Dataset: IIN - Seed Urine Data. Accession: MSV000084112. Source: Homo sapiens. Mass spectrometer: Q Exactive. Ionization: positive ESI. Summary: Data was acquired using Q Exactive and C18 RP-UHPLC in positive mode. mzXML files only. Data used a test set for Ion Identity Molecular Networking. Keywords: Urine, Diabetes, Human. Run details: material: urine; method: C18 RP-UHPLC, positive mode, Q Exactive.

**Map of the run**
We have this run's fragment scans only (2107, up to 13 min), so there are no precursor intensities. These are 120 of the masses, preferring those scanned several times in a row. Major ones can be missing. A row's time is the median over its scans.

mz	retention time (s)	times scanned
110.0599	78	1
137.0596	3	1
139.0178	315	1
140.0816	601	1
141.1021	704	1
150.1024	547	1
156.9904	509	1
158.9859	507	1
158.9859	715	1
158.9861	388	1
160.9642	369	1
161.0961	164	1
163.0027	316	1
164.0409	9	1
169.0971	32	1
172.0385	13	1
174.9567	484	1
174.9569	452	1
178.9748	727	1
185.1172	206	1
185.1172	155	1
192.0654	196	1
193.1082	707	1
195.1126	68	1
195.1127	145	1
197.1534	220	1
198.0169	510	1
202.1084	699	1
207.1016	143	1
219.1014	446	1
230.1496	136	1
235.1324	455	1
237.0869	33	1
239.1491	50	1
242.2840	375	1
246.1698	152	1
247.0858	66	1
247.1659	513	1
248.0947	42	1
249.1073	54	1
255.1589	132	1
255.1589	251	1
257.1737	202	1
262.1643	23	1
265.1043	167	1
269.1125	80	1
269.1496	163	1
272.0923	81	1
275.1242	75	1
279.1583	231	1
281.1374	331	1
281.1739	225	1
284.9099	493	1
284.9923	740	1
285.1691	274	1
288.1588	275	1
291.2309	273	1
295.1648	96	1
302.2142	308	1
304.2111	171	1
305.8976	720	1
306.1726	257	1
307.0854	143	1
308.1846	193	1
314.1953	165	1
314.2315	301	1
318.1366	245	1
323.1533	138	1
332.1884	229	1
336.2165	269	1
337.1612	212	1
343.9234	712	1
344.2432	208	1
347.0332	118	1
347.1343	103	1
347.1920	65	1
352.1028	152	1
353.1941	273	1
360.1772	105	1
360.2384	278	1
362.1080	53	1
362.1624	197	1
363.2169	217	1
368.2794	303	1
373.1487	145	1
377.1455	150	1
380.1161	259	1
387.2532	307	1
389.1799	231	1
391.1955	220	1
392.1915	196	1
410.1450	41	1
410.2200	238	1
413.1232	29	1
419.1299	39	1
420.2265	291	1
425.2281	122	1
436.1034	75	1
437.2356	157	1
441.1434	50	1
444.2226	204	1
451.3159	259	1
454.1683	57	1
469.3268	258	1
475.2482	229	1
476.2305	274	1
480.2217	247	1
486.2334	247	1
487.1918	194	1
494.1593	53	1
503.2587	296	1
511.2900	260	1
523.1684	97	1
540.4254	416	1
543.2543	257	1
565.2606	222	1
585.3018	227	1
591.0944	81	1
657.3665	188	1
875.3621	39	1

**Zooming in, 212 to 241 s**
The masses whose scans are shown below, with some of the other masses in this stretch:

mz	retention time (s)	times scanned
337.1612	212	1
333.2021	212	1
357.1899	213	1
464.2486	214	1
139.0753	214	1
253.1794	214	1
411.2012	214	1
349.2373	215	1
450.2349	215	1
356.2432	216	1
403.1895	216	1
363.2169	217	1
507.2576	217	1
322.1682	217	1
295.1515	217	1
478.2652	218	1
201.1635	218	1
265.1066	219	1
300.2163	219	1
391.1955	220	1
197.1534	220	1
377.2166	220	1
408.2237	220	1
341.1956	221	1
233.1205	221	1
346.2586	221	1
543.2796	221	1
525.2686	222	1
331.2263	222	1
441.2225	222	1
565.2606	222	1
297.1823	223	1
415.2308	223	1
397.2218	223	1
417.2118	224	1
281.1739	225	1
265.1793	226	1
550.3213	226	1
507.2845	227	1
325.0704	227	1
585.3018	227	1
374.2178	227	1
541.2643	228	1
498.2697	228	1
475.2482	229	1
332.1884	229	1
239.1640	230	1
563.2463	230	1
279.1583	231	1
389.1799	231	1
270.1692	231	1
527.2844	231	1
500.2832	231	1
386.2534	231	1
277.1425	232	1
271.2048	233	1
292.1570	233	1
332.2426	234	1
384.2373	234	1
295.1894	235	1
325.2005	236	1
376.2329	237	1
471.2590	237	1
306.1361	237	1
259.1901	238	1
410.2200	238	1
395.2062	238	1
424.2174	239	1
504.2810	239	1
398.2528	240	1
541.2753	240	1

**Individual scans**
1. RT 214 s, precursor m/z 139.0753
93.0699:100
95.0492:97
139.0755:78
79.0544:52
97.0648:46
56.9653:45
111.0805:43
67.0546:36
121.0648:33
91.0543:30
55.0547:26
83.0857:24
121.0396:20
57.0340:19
Ion formula C8H11O2+; adduct and structure open.
Fragment ions: 55.0547: C4H7+ (C4H4O2 lost); 57.0340: C3H5O+ (C5H6O lost); 67.0546: C5H7+ (C3H4O2 lost); 79.0544: C6H7+ (C2H4O2 lost); 83.0857: C6H11+ (C2O2 lost); 91.0543: C7H7+ (CH4O2 lost); 93.0699: C7H9+ (CH2O2 lost); 95.0492: C6H7O+ (C2H4O lost); 97.0648: C6H9O+ (C2H2O lost); 111.0805: C7H11O+ (CO lost); 121.0648: C8H9O+ (H2O lost); 139.0755: precursor

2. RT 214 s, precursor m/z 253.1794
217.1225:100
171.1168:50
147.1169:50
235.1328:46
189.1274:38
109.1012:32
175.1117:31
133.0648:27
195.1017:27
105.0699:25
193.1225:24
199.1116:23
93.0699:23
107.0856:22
Likely formula C15H24O3 ([M+H]+, ion C15H25O3+).
Fragment ions: 93.0699: C7H9+; 105.0699: C8H9+; 107.0856: C8H11+; 109.1012: C8H13+; 133.0648: C9H9O+; 147.1169: C11H15+; 171.1168: C13H15+; 175.1117: C12H15O+; 189.1274: C13H17O+; 193.1225: C12H17O2+ (C3H8O lost); 195.1017: C11H15O3+ (C4H10 lost)

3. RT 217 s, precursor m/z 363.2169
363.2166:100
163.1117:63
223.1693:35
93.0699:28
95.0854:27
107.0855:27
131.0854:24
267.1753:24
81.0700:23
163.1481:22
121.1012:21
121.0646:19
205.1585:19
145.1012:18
Ion formula probably C21H31O5+.
Fragment ions: 81.0700: C6H9+; 93.0699: C7H9+; 95.0854: C7H11+; 107.0855: C8H11+; 121.0646: C8H9O+; 121.1012: C9H13+; 131.0854: C10H11+; 145.1012: C11H13+; 163.1117: C11H15O+; 163.1481: C12H19+; 205.1585: C14H21O+; 223.1693: C14H23O2+; 267.1753: C19H23O+; 363.2166: precursor

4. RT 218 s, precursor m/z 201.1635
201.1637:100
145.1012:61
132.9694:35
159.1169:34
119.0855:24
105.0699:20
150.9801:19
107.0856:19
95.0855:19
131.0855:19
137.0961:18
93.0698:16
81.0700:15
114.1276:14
Ion formula C15H21+; adduct and structure open.
Fragment ions: 81.0700: C6H9+; 93.0698: C7H9+; 95.0855: C7H11+; 105.0699: C8H9+ (C7H12 lost); 107.0856: C8H11+ (C7H10 lost); 119.0855: C9H11+ (C6H10 lost); 131.0855: C10H11+ (C5H10 lost); 145.1012: C11H13+ (C4H8 lost); 159.1169: C12H15+ (C3H6 lost); 201.1637: precursor

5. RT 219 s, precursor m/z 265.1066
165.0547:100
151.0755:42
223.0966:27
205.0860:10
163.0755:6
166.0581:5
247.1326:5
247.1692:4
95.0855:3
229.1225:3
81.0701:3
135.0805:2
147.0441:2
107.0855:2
Ion formula C14H17O5+; adduct and structure open.
Fragment ions: 151.0755: C9H11O2+; 163.0755: C10H11O2+; 165.0547: C9H9O3+; 205.0860: C12H13O3+ (C2H4O2 lost); 223.0966: C12H15O4+ (C2H2O lost)

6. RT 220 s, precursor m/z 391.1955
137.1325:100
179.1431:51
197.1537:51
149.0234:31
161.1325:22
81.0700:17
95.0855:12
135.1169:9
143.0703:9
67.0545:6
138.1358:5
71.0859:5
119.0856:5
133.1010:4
Likely formula C18H30O9 ([M+H]+, ion C18H31O9+).
Fragment ions: 67.0545: C5H7+; 71.0859: C5H11+; 81.0700: C6H9+; 95.0855: C7H11+; 119.0856: C9H11+; 133.1010: C10H13+; 135.1169: C10H15+; 137.1325: C10H17+; 143.0703: C7H11O3+; 149.0234: C8H5O3+; 161.1325: C12H17+; 179.1431: C12H19O+; 197.1537: C12H21O2+

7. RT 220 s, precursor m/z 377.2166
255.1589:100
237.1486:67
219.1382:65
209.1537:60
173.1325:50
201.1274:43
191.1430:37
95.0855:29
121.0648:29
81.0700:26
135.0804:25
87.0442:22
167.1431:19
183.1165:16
Likely formula C18H32O8 ([M+H]+, ion C18H33O8+).
Fragment ions: 81.0700: C6H9+; 87.0442: C4H7O2+; 95.0855: C7H11+; 121.0648: C8H9O+; 135.0804: C9H11O+; 167.1431: C11H19O+; 173.1325: C13H17+; 183.1165: C14H15+; 191.1430: C13H19O+; 201.1274: C14H17O+; 209.1537: C13H21O2+; 255.1589: C14H23O4+

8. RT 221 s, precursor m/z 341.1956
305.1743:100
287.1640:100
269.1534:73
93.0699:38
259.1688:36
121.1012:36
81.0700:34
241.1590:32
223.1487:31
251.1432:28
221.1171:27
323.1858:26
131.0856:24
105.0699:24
Ion formula C18H29O6+; adduct and structure open.
Fragment ions: 81.0700: C6H9+; 93.0699: C7H9+; 105.0699: C8H9+; 121.1012: C9H13+; 131.0856: C10H11+; 221.1171: C13H17O3+; 223.1487: C17H19+; 241.1590: C17H21O+; 251.1432: C18H19O+; 259.1688: C17H23O2+; 269.1534: C18H21O2+; 287.1640: C18H23O3+ (3 H2O lost); 305.1743: C18H25O4+ (2 H2O lost); 323.1858: C18H27O5+ (H2O lost)

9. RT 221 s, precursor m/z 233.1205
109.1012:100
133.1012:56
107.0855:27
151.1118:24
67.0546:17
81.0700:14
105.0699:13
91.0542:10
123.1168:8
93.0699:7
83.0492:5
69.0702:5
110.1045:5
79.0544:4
Level 4: C11H21O3S+.
Fragment ions: 67.0546: C5H7+; 69.0702: C5H9+; 81.0700: C6H9+; 83.0492: C5H7O+; 91.0542: C7H7+; 93.0699: C7H9+; 105.0699: C8H9+; 107.0855: C8H11+; 109.1012: C8H13+; 123.1168: C9H15+; 133.1012: C10H13+; 151.1118: C10H15O+

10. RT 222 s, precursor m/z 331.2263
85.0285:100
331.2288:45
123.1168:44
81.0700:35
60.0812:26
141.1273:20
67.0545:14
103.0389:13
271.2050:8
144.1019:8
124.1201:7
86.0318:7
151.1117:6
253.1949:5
Ion formula C21H31O3+; adduct and structure open.
Fragment ions: 67.0545: C5H7+; 81.0700: C6H9+; 85.0285: C4H5O2+; 103.0389: C4H7O3+; 123.1168: C9H15+; 141.1273: C9H17O+; 151.1117: C10H15O+; 253.1949: C19H25+ (C2H6O3 lost); 271.2050: C19H27O+ (C2H4O2 lost); 331.2288: precursor

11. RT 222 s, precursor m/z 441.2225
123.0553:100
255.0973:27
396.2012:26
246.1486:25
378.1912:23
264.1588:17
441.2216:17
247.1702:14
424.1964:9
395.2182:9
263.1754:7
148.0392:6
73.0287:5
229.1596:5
Ion formula C21H33N2O8+; adduct and structure open.
Fragment ions: 73.0287: C3H5O2+; 123.0553: C6H7N2O+; 148.0392: C8H6NO2+; 229.1596: C16H21O+; 246.1486: C15H20NO2+; 247.1702: C16H23O2+; 255.0973: C11H15N2O5+; 263.1754: C15H23N2O2+; 264.1588: C15H22NO3+; 378.1912: C20H28NO6+ (CH5NO2 lost); 395.2182: C20H31N2O6+ (CH2O2 lost); 396.2012: C20H30NO7+ (CH3NO lost); 424.1964: C21H30NO8+ (NH3 lost); 441.2216: precursor

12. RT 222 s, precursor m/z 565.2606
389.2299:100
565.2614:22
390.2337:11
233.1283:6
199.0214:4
Likely formula C27H42O11 ([M+Na]+, ion C27H42NaO11+).
Fragment ions: 199.0214: C6H8NaO6+; 389.2299: C21H34NaO5+; 565.2614: precursor
Chance of each structure for C27H42O11 [M+Na]+: Cortolone-3-glucuronide, CC12CC(OC3OC(C(=O)O)C(O)C(O)C3O)CCC1CCC1C2C(=O)CC2(C)C1CCC2(O)C(O)CO: 21%; CC12CCC(O)CC1CCC1C2C(O)CC2(C)C1CCC2(O)C(=O)COC1OC(C(=O)O)C(O)C(O)C1O: 11%; CC12CCC(OC3OC(C(=O)O)C(O)C(O)C3O)CC1CCC1C2C(O)CC2(C)C1CCC2(O)C(=O)CO: 8%; CC12CC(=O)C(OC3OC(C(=O)O)C(O)C(O)C3O)CC1CCC1C2C(O)CC2(C)C1CCC2(O)CCO: 5%; something else: 55%

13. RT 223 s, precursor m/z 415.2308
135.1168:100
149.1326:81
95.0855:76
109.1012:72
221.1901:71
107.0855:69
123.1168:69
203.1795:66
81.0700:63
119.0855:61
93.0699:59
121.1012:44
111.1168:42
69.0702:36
Ion formula C21H35O8+; adduct and structure open.
Fragment ions: 69.0702: C5H9+; 81.0700: C6H9+; 93.0699: C7H9+; 95.0855: C7H11+; 107.0855: C8H11+; 109.1012: C8H13+; 111.1168: C8H15+; 119.0855: C9H11+; 121.1012: C9H13+; 123.1168: C9H15+; 135.1168: C10H15+; 149.1326: C11H17+; 203.1795: C15H23+; 221.1901: C15H25O+

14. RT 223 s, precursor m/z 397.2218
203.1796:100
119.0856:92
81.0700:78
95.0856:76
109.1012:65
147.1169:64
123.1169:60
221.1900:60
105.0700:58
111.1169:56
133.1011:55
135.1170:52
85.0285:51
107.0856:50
Ion formula C21H33O7+; adduct and structure open.
Fragment ions: 81.0700: C6H9+; 85.0285: C4H5O2+; 95.0856: C7H11+; 105.0700: C8H9+; 107.0856: C8H11+; 109.1012: C8H13+; 111.1169: C8H15+; 119.0856: C9H11+; 123.1169: C9H15+; 133.1011: C10H13+; 135.1170: C10H15+; 147.1169: C11H15+; 203.1796: C15H23+; 221.1900: C15H25O+

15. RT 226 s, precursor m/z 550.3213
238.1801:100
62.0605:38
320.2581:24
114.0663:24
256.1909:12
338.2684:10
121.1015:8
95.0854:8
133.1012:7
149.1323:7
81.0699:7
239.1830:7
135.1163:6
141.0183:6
Likely formula C26H47NO11 ([M+H]+, ion C26H48NO11+).
Fragment ions: 62.0605: C2H8NO+; 81.0699: C6H9+; 95.0854: C7H11+; 121.1015: C9H13+; 133.1012: C10H13+; 135.1163: C10H15+; 141.0183: C6H5O4+; 149.1323: C11H17+; 238.1801: C14H24NO2+; 256.1909: C14H26NO3+; 320.2581: C20H34NO2+; 338.2684: C20H36NO3+

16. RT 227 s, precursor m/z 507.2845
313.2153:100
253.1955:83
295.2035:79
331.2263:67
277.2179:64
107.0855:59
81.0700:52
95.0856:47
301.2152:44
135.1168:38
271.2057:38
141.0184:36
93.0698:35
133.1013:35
By mass alone: 135.1168 C10H15+, 133.1013 C10H13+, 107.0855 C8H11+, 95.0856 C7H11+, 93.0698 C7H9+, 81.0700 C6H9+. Candidate ion formulas, none certain: C22H43N4O7S+ 0.11. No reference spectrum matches.

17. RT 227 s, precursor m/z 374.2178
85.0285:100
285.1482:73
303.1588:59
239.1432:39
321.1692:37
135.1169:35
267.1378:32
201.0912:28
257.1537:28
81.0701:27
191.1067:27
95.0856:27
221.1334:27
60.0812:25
Ion formula C18H32NO7+; adduct and structure open.
Fragment ions: 81.0701: C6H9+; 85.0285: C4H5O2+; 95.0856: C7H11+; 135.1169: C10H15+; 191.1067: C12H15O2+; 201.0912: C13H13O2+; 239.1432: C17H19O+; 257.1537: C17H21O2+; 285.1482: C18H21O3+; 303.1588: C18H23O4+; 321.1692: C18H25O5+ (2 H2O + NH3 lost)

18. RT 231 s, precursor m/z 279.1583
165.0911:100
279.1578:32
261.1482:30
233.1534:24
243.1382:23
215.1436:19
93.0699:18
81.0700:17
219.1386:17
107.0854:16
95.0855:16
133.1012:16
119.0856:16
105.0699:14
Likely formula C16H22O4 ([M+H]+, ion C16H23O4+).
Fragment ions: 81.0700: C6H9+; 93.0699: C7H9+; 95.0855: C7H11+; 105.0699: C8H9+; 107.0854: C8H11+; 119.0856: C9H11+; 133.1012: C10H13+; 165.0911: C10H13O2+; 215.1436: C15H19O+ (CH2O2 + H2O lost); 219.1386: C14H19O2+ (C2H4O2 lost); 233.1534: C15H21O2+ (CH2O2 lost); 243.1382: C16H19O2+ (2 H2O lost); 261.1482: C16H21O3+ (H2O lost); 279.1578: precursor

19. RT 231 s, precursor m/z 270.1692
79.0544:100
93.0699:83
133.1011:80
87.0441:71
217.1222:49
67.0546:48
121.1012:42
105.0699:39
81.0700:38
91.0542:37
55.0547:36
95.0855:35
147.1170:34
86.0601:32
Ion formula probably C14H24NO4+.
Fragment ions: 55.0547: C4H7+; 67.0546: C5H7+; 79.0544: C6H7+; 81.0700: C6H9+; 87.0441: C4H7O2+; 91.0542: C7H7+; 93.0699: C7H9+; 95.0855: C7H11+; 105.0699: C8H9+; 121.1012: C9H13+; 133.1011: C10H13+; 147.1170: C11H15+; 217.1222: C14H17O2+ (2 H2O + NH3 lost)

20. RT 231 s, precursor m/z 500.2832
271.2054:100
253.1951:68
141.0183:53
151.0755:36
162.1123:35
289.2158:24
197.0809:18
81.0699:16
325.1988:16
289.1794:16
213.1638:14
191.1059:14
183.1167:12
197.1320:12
Ion formula C25H42NO9+; adduct and structure open.
Fragment ions: 81.0699: C6H9+; 141.0183: C6H5O4+; 151.0755: C9H11O2+; 162.1123: C7H16NO3+; 183.1167: C14H15+; 191.1059: C12H15O2+; 197.0809: C10H13O4+; 197.1320: C15H17+; 213.1638: C16H21+; 253.1951: C19H25+; 271.2054: C19H27O+; 289.1794: C18H25O3+; 289.2158: C19H29O2+

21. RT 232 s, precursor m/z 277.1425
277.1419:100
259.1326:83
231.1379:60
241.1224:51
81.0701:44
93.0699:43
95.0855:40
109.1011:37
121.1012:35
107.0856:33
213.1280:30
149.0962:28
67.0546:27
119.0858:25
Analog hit: 12,15-dihydroxy-7-methyl-8-oxabicyclo[11.3.0]hexadeca-2,10-dien-9-one | CC1CCCC=CC2CC(O)CC2C(O)C=CC(=O)O1 | [M+H-H2O]+ | delta +13.9793 | +O -H2. Ion formula C16H21O4+. Reads as CH2 oxidized to a carbonyl. Treat the relationship as a lead only.
Fragment ions: 67.0546: C5H7+; 81.0701: C6H9+; 93.0699: C7H9+; 95.0855: C7H11+; 107.0856: C8H11+; 109.1011: C8H13+; 119.0858: C9H11+; 121.1012: C9H13+; 149.0962: C10H13O+; 213.1280: C15H17O+ (CH2O2 + H2O lost); 231.1379: C15H19O2+ (CH2O2 lost); 241.1224: C16H17O2+ (2 H2O lost); 259.1326: C16H19O3+ (H2O lost); 277.1419: precursor

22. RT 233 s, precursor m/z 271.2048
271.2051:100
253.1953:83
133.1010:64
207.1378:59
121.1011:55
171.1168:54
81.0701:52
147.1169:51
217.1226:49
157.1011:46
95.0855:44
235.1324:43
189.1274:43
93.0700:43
Ion formula C19H27O+; adduct and structure open.
Fragment ions: 81.0701: C6H9+; 93.0700: C7H9+; 95.0855: C7H11+; 121.1011: C9H13+; 133.1010: C10H13+; 147.1169: C11H15+; 157.1011: C12H13+; 171.1168: C13H15+; 189.1274: C13H17O+ (C6H10 lost); 253.1953: C19H25+ (H2O lost); 271.2051: precursor

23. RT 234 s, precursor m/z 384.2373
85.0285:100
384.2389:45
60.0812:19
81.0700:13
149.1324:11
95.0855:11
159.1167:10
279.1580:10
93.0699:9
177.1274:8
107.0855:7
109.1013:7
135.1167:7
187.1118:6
Level 3: CAR 13:3;O2 | C20H33NO6 | [M+H]+.
Fragment ions: 60.0812: C3H10N+; 81.0700: C6H9+; 85.0285: C4H5O2+; 93.0699: C7H9+; 95.0855: C7H11+; 107.0855: C8H11+; 109.1013: C8H13+; 135.1167: C10H15+; 149.1324: C11H17+; 159.1167: C12H15+; 177.1274: C12H17O+; 187.1118: C13H15O+; 279.1580: C16H23O4+; 384.2389: precursor

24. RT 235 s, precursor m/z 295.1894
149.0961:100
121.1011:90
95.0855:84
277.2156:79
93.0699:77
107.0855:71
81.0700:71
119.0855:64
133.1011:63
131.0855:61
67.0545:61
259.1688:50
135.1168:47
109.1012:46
Ion formula C17H27O4+; adduct and structure open. This scan alone may not settle the call.
Fragment ions: 67.0545: C5H7+; 81.0700: C6H9+; 93.0699: C7H9+; 95.0855: C7H11+; 107.0855: C8H11+; 109.1012: C8H13+; 119.0855: C9H11+; 121.1011: C9H13+; 131.0855: C10H11+; 133.1011: C10H13+; 135.1168: C10H15+; 149.0961: C10H13O+; 259.1688: C17H23O2+ (2 H2O lost)

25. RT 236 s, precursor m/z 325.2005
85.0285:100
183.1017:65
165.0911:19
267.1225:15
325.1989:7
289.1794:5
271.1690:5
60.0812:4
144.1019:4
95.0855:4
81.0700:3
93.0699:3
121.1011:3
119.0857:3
Ion formula probably C18H29O5+.
Fragment ions: 85.0285: C4H5O2+; 165.0911: C10H13O2+; 183.1017: C10H15O3+; 267.1225: C14H19O5+ (C4H10 lost); 271.1690: C18H23O2+ (3 H2O lost); 289.1794: C18H25O3+ (2 H2O lost); 325.1989: precursor

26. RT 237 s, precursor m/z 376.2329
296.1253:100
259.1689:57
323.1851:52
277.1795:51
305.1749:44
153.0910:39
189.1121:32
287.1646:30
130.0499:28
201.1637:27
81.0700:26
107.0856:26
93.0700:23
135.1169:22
Ion formula C18H34NO7+; adduct and structure open. This scan alone may not settle the call.
Fragment ions: 81.0700: C6H9+; 93.0700: C7H9+; 107.0856: C8H11+; 135.1169: C10H15+; 153.0910: C9H13O2+; 189.1121: C9H17O4+; 201.1637: C15H21+; 259.1689: C17H23O2+; 277.1795: C17H25O3+; 287.1646: C18H23O3+; 305.1749: C18H25O4+; 323.1851: C18H27O5+ (2 H2O + NH3 lost)

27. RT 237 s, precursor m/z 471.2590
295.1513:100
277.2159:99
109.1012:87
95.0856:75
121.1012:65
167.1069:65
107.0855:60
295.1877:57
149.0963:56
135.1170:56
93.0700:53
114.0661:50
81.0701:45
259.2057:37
By mass alone: 149.0963 C10H13O+, 135.1170 C10H15+, 121.1012 C9H13+, 114.0661 C4H8N3O+, 109.1012 C8H13+, 107.0855 C8H11+, 95.0856 C7H11+, 93.0700 C7H9+, 81.0701 C6H9+. Candidate ion formulas, none certain: C25H35N4O5+ 0.11. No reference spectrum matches.

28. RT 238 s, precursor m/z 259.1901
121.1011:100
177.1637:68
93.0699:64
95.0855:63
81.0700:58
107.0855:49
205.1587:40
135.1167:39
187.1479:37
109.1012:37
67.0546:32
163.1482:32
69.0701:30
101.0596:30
Likely formula C14H26O4 ([M+H]+, ion C14H27O4+).
Fragment ions: 67.0546: C5H7+; 69.0701: C5H9+; 81.0700: C6H9+; 93.0699: C7H9+; 95.0855: C7H11+; 101.0596: C5H9O2+; 107.0855: C8H11+; 109.1012: C8H13+; 121.1011: C9H13+; 135.1167: C10H15+; 163.1482: C12H19+; 177.1637: C13H21+; 187.1479: C14H19+; 205.1587: C14H21O+ (3 H2O lost)

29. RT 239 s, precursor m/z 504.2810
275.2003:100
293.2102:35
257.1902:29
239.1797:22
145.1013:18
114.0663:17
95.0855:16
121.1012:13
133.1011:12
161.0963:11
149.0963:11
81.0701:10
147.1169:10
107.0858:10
Likely formula C24H38O10 ([M+NH4]+, ion C24H42NO10+).
Fragment ions: 81.0701: C6H9+; 95.0855: C7H11+; 107.0858: C8H11+; 121.1012: C9H13+; 133.1011: C10H13+; 145.1013: C11H13+; 147.1169: C11H15+; 149.0963: C10H13O+; 161.0963: C11H13O+; 239.1797: C18H23+; 257.1902: C18H25O+; 275.2003: C18H27O2+; 293.2102: C18H29O3+

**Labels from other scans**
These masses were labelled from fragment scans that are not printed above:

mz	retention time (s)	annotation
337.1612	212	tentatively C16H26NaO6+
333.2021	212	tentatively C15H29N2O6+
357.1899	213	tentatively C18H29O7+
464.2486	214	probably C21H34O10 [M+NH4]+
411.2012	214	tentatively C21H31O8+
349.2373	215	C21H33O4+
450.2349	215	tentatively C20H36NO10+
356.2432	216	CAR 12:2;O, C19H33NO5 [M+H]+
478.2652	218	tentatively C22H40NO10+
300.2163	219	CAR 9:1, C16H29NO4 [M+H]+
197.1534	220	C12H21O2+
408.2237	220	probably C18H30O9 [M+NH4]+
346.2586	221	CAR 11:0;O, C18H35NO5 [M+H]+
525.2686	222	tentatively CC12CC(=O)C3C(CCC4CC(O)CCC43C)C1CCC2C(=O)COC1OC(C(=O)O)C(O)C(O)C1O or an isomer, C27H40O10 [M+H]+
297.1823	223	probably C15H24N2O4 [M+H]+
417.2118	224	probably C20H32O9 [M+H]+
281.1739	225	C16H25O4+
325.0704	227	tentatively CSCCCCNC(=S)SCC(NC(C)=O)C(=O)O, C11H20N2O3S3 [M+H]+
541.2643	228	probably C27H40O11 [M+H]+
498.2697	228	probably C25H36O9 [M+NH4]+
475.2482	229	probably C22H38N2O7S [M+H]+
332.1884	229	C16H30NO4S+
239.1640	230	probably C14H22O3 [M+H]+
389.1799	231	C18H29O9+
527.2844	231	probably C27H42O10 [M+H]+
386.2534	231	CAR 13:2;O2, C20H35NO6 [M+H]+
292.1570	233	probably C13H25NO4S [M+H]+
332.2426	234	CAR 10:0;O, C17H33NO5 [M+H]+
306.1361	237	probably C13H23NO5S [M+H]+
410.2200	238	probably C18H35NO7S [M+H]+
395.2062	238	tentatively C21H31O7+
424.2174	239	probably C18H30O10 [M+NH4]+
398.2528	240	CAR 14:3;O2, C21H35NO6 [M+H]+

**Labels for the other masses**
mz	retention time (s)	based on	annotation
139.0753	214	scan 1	C8H11O2+
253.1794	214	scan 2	probably C15H24O3 [M+H]+
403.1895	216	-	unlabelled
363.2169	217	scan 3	tentatively C21H31O5+
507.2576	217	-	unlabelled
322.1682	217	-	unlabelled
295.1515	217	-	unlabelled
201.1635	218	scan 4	C15H21+
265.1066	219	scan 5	C14H17O5+
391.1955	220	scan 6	probably C18H30O9 [M+H]+
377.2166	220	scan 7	probably C18H32O8 [M+H]+
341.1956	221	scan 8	C18H29O6+
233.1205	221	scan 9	C11H21O3S+
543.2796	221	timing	probably [M+H]+ of the molecule that gives 565.2606 (C27H42O11)
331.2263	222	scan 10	C21H31O3+
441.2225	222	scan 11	C21H33N2O8+
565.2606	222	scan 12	probably C27H42O11 [M+Na]+
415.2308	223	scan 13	C21H35O8+
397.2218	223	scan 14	C21H33O7+
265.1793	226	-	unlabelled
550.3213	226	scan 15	probably C26H47NO11 [M+H]+
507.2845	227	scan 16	unlabelled
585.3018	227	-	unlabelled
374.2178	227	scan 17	C18H32NO7+
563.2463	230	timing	probably [M+Na]+ of the molecule that gives 541.2643 (C27H40O11)
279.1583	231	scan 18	probably C16H22O4 [M+H]+
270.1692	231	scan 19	tentatively C14H24NO4+
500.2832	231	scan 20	C25H42NO9+
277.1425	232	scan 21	C16H21O4+
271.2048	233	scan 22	C19H27O+
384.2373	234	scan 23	CAR 13:3;O2, C20H33NO6 [M+H]+
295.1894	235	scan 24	probably C17H27O4+
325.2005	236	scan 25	tentatively C18H29O5+
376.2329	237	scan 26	probably C18H34NO7+
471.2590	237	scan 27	unlabelled
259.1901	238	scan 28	probably C14H26O4 [M+H]+
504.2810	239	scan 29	probably C24H38O10 [M+NH4]+
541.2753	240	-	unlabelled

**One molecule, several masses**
- At 222 s, 2 masses probably come from one molecule, C27H42O11: 565.2606 [M+Na]+ and 543.2796 [M+H]+.
- At 228 s, 2 masses probably come from one molecule, C27H40O11: 541.2643 [M+H]+ and 563.2463 [M+Na]+.